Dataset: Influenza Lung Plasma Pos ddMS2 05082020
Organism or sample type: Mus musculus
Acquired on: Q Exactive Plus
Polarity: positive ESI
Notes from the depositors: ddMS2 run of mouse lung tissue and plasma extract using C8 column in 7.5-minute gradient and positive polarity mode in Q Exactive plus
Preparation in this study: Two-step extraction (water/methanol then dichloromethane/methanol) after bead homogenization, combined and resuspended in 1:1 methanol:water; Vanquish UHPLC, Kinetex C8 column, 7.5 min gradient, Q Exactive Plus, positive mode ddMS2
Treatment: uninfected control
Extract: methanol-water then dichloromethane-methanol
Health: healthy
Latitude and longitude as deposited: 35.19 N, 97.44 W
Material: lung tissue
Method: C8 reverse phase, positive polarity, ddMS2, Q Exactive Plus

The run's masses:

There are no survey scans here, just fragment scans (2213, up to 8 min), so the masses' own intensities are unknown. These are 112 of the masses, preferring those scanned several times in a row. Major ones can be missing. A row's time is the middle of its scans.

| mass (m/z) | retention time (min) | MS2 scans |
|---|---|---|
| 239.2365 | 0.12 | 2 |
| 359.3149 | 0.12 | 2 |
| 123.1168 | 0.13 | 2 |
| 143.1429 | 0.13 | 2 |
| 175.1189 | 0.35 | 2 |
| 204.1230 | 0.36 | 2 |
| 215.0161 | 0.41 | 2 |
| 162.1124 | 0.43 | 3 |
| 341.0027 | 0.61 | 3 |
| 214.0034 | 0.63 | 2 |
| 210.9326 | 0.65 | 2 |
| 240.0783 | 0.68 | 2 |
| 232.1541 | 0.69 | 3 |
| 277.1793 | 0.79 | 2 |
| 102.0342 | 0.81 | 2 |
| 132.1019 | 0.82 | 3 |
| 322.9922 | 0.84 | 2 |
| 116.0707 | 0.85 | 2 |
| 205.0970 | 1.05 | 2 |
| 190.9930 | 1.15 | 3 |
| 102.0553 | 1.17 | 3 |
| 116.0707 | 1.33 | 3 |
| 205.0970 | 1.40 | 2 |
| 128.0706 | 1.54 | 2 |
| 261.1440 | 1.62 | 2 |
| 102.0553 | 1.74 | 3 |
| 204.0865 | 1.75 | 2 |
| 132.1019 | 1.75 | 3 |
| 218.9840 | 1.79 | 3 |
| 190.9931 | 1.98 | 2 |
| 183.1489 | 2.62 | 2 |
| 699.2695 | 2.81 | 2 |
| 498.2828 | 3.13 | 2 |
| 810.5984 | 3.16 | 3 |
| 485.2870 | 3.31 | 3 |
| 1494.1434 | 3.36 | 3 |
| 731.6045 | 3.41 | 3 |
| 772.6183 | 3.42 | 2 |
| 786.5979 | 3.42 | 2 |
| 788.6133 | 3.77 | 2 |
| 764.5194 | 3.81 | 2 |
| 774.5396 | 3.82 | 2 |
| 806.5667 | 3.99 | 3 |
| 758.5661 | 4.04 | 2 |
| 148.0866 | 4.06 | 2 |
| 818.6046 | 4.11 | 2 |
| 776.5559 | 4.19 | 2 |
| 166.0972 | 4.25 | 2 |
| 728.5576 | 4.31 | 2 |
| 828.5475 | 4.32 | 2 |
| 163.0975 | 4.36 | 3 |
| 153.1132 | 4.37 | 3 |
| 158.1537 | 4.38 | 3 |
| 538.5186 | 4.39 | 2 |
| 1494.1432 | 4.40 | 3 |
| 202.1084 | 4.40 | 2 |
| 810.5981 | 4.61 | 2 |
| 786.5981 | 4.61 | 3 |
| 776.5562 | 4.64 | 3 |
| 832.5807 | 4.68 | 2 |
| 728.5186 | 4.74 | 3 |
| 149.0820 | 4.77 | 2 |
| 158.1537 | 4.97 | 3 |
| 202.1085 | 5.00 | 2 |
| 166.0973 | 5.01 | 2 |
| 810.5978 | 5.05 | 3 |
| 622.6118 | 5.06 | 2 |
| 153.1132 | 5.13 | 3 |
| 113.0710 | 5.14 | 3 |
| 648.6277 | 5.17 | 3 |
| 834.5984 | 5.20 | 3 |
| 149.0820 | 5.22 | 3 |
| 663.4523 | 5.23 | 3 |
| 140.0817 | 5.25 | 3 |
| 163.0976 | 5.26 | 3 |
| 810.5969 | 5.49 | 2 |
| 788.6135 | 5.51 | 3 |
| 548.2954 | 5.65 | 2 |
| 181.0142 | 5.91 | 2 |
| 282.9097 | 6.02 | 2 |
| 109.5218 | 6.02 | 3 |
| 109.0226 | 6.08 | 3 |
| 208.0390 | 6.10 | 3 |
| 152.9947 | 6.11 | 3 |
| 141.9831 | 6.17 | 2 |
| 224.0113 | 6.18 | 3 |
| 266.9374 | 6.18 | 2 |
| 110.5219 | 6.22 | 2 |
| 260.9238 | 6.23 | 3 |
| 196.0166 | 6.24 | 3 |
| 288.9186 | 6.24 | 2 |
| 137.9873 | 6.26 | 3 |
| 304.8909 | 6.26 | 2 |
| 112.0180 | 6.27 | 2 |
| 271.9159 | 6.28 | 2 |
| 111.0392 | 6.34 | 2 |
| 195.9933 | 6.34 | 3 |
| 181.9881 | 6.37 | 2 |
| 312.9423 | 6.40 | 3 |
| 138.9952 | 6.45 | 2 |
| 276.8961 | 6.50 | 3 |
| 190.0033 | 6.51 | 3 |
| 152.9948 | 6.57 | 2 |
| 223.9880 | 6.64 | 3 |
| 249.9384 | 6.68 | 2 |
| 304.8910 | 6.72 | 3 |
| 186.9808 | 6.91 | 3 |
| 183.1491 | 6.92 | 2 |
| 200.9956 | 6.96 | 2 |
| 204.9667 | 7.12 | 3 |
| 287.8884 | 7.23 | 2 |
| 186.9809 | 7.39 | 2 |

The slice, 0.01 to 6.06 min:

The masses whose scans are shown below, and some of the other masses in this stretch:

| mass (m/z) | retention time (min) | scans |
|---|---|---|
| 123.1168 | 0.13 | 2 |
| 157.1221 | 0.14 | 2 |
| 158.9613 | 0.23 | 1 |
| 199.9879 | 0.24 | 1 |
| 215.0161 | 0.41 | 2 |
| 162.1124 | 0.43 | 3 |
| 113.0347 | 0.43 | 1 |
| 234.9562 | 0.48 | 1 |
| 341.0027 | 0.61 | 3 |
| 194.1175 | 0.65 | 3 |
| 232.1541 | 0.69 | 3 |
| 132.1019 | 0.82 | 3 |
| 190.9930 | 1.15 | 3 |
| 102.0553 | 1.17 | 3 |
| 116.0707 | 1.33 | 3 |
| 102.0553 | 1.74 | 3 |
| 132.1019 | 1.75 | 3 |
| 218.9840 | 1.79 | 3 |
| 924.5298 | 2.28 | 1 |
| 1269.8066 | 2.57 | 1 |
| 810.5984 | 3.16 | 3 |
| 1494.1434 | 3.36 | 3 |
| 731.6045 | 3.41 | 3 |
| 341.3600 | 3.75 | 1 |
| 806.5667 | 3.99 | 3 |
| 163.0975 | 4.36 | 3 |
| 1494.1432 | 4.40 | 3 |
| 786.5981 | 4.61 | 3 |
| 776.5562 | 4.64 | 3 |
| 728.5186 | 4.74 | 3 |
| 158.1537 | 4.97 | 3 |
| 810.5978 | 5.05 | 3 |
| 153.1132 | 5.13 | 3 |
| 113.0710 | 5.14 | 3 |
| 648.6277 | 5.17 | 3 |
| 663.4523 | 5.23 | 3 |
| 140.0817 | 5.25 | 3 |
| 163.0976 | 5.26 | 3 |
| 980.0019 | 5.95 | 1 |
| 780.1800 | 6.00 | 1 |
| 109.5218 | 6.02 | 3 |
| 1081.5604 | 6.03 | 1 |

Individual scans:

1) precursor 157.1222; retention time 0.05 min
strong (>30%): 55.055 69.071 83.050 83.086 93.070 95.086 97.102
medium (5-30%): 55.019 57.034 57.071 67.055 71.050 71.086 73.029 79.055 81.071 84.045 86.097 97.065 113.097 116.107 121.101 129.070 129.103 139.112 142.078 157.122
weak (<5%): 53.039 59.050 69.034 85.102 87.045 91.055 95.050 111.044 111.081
Losses from the precursor: H2O to 139.112, 2 H2O to 121.101, C2H4O2 to 97.102. Small ions: 129.103 C6H13N2O+, 116.107 C6H14NO+, 113.097 C7H13O+, 97.102 C7H13+, 97.065 C6H9O+, 95.086 C7H11+, 86.097 C5H12N+, 84.045 C4H6NO+, 83.086 C6H11+, 83.050 C5H7O+, 81.071 C6H9+, 73.029 C3H5O2+, 71.086 C5H11+, 71.050 C4H7O+, 69.071 C5H9+, 67.055 C5H7+, 57.071 C4H9+, 57.034 C3H5O+, 55.055 C4H7+, 55.019 C3H3O+.

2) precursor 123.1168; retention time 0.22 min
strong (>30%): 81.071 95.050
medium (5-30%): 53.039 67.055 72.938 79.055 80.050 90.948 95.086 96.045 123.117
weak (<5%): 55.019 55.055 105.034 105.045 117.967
Tentative composition C9H15+.

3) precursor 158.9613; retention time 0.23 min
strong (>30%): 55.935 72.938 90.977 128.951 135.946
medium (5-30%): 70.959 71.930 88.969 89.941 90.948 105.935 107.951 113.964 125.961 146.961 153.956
Likely salt cluster ion. Estimated probability 0.80.

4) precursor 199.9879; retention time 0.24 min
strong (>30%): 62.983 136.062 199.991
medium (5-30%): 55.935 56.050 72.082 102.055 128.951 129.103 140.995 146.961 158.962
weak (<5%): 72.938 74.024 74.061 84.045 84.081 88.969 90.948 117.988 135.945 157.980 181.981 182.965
Likely inorganic or metal-containing ion. A better scan would help confirm this. Estimated probability 0.78.

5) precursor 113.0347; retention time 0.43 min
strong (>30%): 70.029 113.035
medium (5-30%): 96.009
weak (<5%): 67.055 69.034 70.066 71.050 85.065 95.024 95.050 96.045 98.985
[M+H]+ of C4H4N2O2, probably Uracil, O=c1cc[nH]c(=O)[nH]1. Estimated probability 0.79.
Peaks: 70.029 C3H4NO+ (HNCO lost); 95.024 C4H3N2O+ (H2O lost); 96.009 C4H2NO2+ (NH3 lost); 113.035 C4H5N2O2+ (precursor)
Ranked candidates for C4H4N2O2 [M+H]+: Uracil, O=c1cc[nH]c(=O)[nH]1, p=79%; none of these, p=21%

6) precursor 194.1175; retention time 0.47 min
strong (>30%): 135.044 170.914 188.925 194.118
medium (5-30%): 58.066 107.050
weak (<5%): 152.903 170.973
[M]+ of C11H16NO2; a weak lead is (4-carboxyphenyl)methyl-trimethylazanium, C[N+](C)(C)Cc1ccc(C(=O)O)cc1 or something close to it. Estimated probability 0.51.
Peaks: 58.066 C3H8N+; 107.050 C7H7O+ (C4H9NO lost); 135.044 C8H7O2+ (C3H9N lost); 194.118 C11H16NO2+ (precursor)
Ranked candidates for C11H16NO2 [M]+: (4-carboxyphenyl)methyl-trimethylazanium, C[N+](C)(C)Cc1ccc(C(=O)O)cc1, p=46%; (3-carboxyphenyl)methyl-trimethylazanium, C[N+](C)(C)Cc1cccc(C(=O)O)c1, p=3%; none of these, p=51%

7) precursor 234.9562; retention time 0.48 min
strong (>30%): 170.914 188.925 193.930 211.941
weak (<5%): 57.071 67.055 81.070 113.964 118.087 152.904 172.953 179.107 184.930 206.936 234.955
Likely inorganic or metal-containing ion. Estimated probability 0.80.

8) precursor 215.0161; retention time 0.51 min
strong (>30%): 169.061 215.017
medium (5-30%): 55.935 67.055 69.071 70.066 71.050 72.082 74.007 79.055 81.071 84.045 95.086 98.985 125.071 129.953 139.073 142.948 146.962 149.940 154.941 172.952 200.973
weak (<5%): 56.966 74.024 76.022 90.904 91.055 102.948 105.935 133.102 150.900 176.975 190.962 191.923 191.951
No annotation.

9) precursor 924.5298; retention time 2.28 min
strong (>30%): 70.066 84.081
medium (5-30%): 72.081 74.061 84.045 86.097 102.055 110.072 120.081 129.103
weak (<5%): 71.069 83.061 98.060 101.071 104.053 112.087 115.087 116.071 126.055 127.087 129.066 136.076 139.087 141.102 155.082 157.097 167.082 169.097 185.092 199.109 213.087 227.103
Small ions: 129.103 C6H13N2O+, 120.081 C8H10N+, 110.072 C5H8N3+, 102.055 C4H8NO2+, 86.097 C5H12N+, 84.081 C5H10N+, 84.045 C4H6NO+, 74.061 C3H8NO+, 72.081 C4H10N+, 70.066 C4H8N+. Commonly read as 110.072 (histidine immonium), 86.097 (leucine or isoleucine immonium), 84.081 (lysine or pipecolate immonium), though other structures fit.

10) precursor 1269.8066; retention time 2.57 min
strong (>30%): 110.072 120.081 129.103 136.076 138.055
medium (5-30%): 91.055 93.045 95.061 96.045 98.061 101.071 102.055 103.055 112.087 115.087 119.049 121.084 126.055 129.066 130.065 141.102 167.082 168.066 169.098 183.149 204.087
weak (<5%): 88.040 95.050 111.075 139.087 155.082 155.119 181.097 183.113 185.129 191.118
Small ions: 136.076 C8H10NO+, 130.065 C9H8N+, 129.066 C5H9N2O2+, 126.055 C6H8NO2+, 120.081 C8H10N+, 115.087 C5H11N2O+, 112.087 C5H10N3+, 110.072 C5H8N3+, 103.055 C8H7+, 102.055 C4H8NO2+, 101.071 C4H9N2O+, 98.061 C5H8NO+, 96.045 C5H6NO+, 95.061 C5H7N2+, 93.045 C5H5N2+, 91.055 C7H7+. Commonly read as 136.076 (tyrosine immonium), 120.081 (phenylalanine immonium), 110.072 (histidine immonium), though other structures fit.

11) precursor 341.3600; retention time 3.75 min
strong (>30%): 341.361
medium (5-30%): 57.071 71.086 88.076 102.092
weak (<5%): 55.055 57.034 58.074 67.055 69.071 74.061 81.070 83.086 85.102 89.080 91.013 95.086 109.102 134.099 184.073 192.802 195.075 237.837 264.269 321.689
Small ions: 109.102 C8H13+, 102.092 C5H12NO+, 95.086 C7H11+, 88.076 C4H10NO+, 85.102 C6H13+, 83.086 C6H11+, 81.070 C6H9+, 74.061 C3H8NO+, 71.086 C5H11+, 69.071 C5H9+, 67.055 C5H7+, 57.071 C4H9+, 57.034 C3H5O+, 55.055 C4H7+.

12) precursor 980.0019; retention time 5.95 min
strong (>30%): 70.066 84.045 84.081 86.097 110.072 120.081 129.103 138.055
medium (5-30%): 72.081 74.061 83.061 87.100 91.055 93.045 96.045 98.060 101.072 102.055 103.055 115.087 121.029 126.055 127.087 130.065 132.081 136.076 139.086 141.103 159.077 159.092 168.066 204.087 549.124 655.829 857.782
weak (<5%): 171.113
Small ions: 159.077 C6H11N2O3+, 136.076 C8H10NO+, 132.081 C9H10N+, 130.065 C9H8N+, 129.103 C6H13N2O+, 127.087 C6H11N2O+, 120.081 C8H10N+, 115.087 C5H11N2O+, 110.072 C5H8N3+, 103.055 C8H7+, 102.055 C4H8NO2+, 101.072 C4H9N2O+, 98.060 C5H8NO+, 96.045 C5H6NO+, 93.045 C5H5N2+, 91.055 C7H7+, 86.097 C5H12N+, 84.081 C5H10N+, 84.045 C4H6NO+, 83.061 C4H7N2+, 74.061 C3H8NO+, 72.081 C4H10N+, 70.066 C4H8N+. Commonly read as 136.076 (tyrosine immonium), 120.081 (phenylalanine immonium), 110.072 (histidine immonium), though other structures fit.

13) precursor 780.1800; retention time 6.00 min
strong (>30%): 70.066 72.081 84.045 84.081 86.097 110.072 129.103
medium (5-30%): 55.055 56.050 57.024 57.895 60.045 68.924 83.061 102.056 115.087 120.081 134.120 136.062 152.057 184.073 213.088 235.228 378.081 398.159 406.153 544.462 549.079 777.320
Small ions: 129.103 C6H13N2O+, 120.081 C8H10N+, 115.087 C5H11N2O+, 110.072 C5H8N3+, 102.056 C4H8NO2+, 86.097 C5H12N+, 84.081 C5H10N+, 84.045 C4H6NO+, 83.061 C4H7N2+, 72.081 C4H10N+, 70.066 C4H8N+, 60.045 C2H6NO+, 55.055 C4H7+. Commonly read as 110.072 (histidine immonium), 84.081 (lysine or pipecolate immonium), 84.045 (glutamate or glutamine fragment), though other structures fit.

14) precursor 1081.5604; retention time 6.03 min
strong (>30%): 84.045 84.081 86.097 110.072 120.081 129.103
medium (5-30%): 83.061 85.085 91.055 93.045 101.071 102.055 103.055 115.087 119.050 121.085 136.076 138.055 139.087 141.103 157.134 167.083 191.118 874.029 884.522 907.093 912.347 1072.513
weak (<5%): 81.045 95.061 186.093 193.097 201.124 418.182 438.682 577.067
Small ions: 157.134 C8H17N2O+, 141.103 C7H13N2O+, 139.087 C7H11N2O+, 138.055 C7H8NO2+, 136.076 C8H10NO+, 129.103 C6H13N2O+, 120.081 C8H10N+, 115.087 C5H11N2O+, 110.072 C5H8N3+, 103.055 C8H7+, 102.055 C4H8NO2+, 101.071 C4H9N2O+, 93.045 C5H5N2+, 91.055 C7H7+, 86.097 C5H12N+, 84.081 C5H10N+, 84.045 C4H6NO+, 83.061 C4H7N2+. Commonly read as 136.076 (tyrosine immonium), 120.081 (phenylalanine immonium), 110.072 (histidine immonium), though other structures fit.

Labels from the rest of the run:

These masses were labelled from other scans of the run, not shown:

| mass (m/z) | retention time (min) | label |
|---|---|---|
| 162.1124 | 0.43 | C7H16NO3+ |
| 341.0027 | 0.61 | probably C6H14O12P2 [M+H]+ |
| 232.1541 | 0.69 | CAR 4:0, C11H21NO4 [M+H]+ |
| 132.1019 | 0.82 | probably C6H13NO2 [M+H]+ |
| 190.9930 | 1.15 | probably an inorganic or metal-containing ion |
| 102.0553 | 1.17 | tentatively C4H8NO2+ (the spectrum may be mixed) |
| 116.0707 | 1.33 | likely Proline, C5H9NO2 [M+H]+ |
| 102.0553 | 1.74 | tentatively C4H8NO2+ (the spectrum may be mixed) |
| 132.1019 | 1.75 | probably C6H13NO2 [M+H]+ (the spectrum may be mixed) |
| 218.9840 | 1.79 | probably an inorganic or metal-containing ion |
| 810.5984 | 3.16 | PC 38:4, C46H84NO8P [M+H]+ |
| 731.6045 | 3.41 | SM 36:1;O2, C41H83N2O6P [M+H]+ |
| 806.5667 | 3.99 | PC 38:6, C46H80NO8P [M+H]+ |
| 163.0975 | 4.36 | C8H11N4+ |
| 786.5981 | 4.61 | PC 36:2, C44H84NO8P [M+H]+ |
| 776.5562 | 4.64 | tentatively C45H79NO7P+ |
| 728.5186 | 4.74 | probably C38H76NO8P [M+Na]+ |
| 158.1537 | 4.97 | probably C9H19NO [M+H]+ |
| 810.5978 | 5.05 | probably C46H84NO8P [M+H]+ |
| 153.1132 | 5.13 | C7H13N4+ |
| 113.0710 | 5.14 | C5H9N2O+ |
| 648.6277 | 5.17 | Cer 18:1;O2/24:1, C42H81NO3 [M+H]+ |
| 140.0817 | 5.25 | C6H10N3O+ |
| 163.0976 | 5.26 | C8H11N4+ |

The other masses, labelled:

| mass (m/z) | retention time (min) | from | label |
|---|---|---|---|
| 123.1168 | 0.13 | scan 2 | tentatively C9H15+ |
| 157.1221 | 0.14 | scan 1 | unknown |
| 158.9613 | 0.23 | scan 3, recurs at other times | probably a salt cluster ion (perhaps background, or a peak's tail) |
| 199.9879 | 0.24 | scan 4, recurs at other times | probably an inorganic or metal-containing ion (perhaps background, or a peak's tail) |
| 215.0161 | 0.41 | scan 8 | unknown |
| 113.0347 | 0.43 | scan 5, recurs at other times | likely Uracil, C4H4N2O2 [M+H]+ (perhaps background, or a peak's tail) |
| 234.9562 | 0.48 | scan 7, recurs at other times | probably an inorganic or metal-containing ion (perhaps background, or a peak's tail) |
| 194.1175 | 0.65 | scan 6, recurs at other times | tentatively (4-carboxyphenyl)methyl-trimethylazanium or an isomer, C11H16NO2 [M]+, usually a lab contaminant (perhaps background, or a peak's tail) |
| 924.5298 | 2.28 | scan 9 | unknown |
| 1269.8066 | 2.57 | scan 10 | unknown |
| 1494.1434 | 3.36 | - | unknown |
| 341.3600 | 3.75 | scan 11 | unknown |
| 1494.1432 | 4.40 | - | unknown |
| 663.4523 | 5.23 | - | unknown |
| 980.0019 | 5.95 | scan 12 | unknown |
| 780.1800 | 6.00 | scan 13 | unknown |
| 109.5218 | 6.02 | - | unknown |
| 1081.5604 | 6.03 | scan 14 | unknown |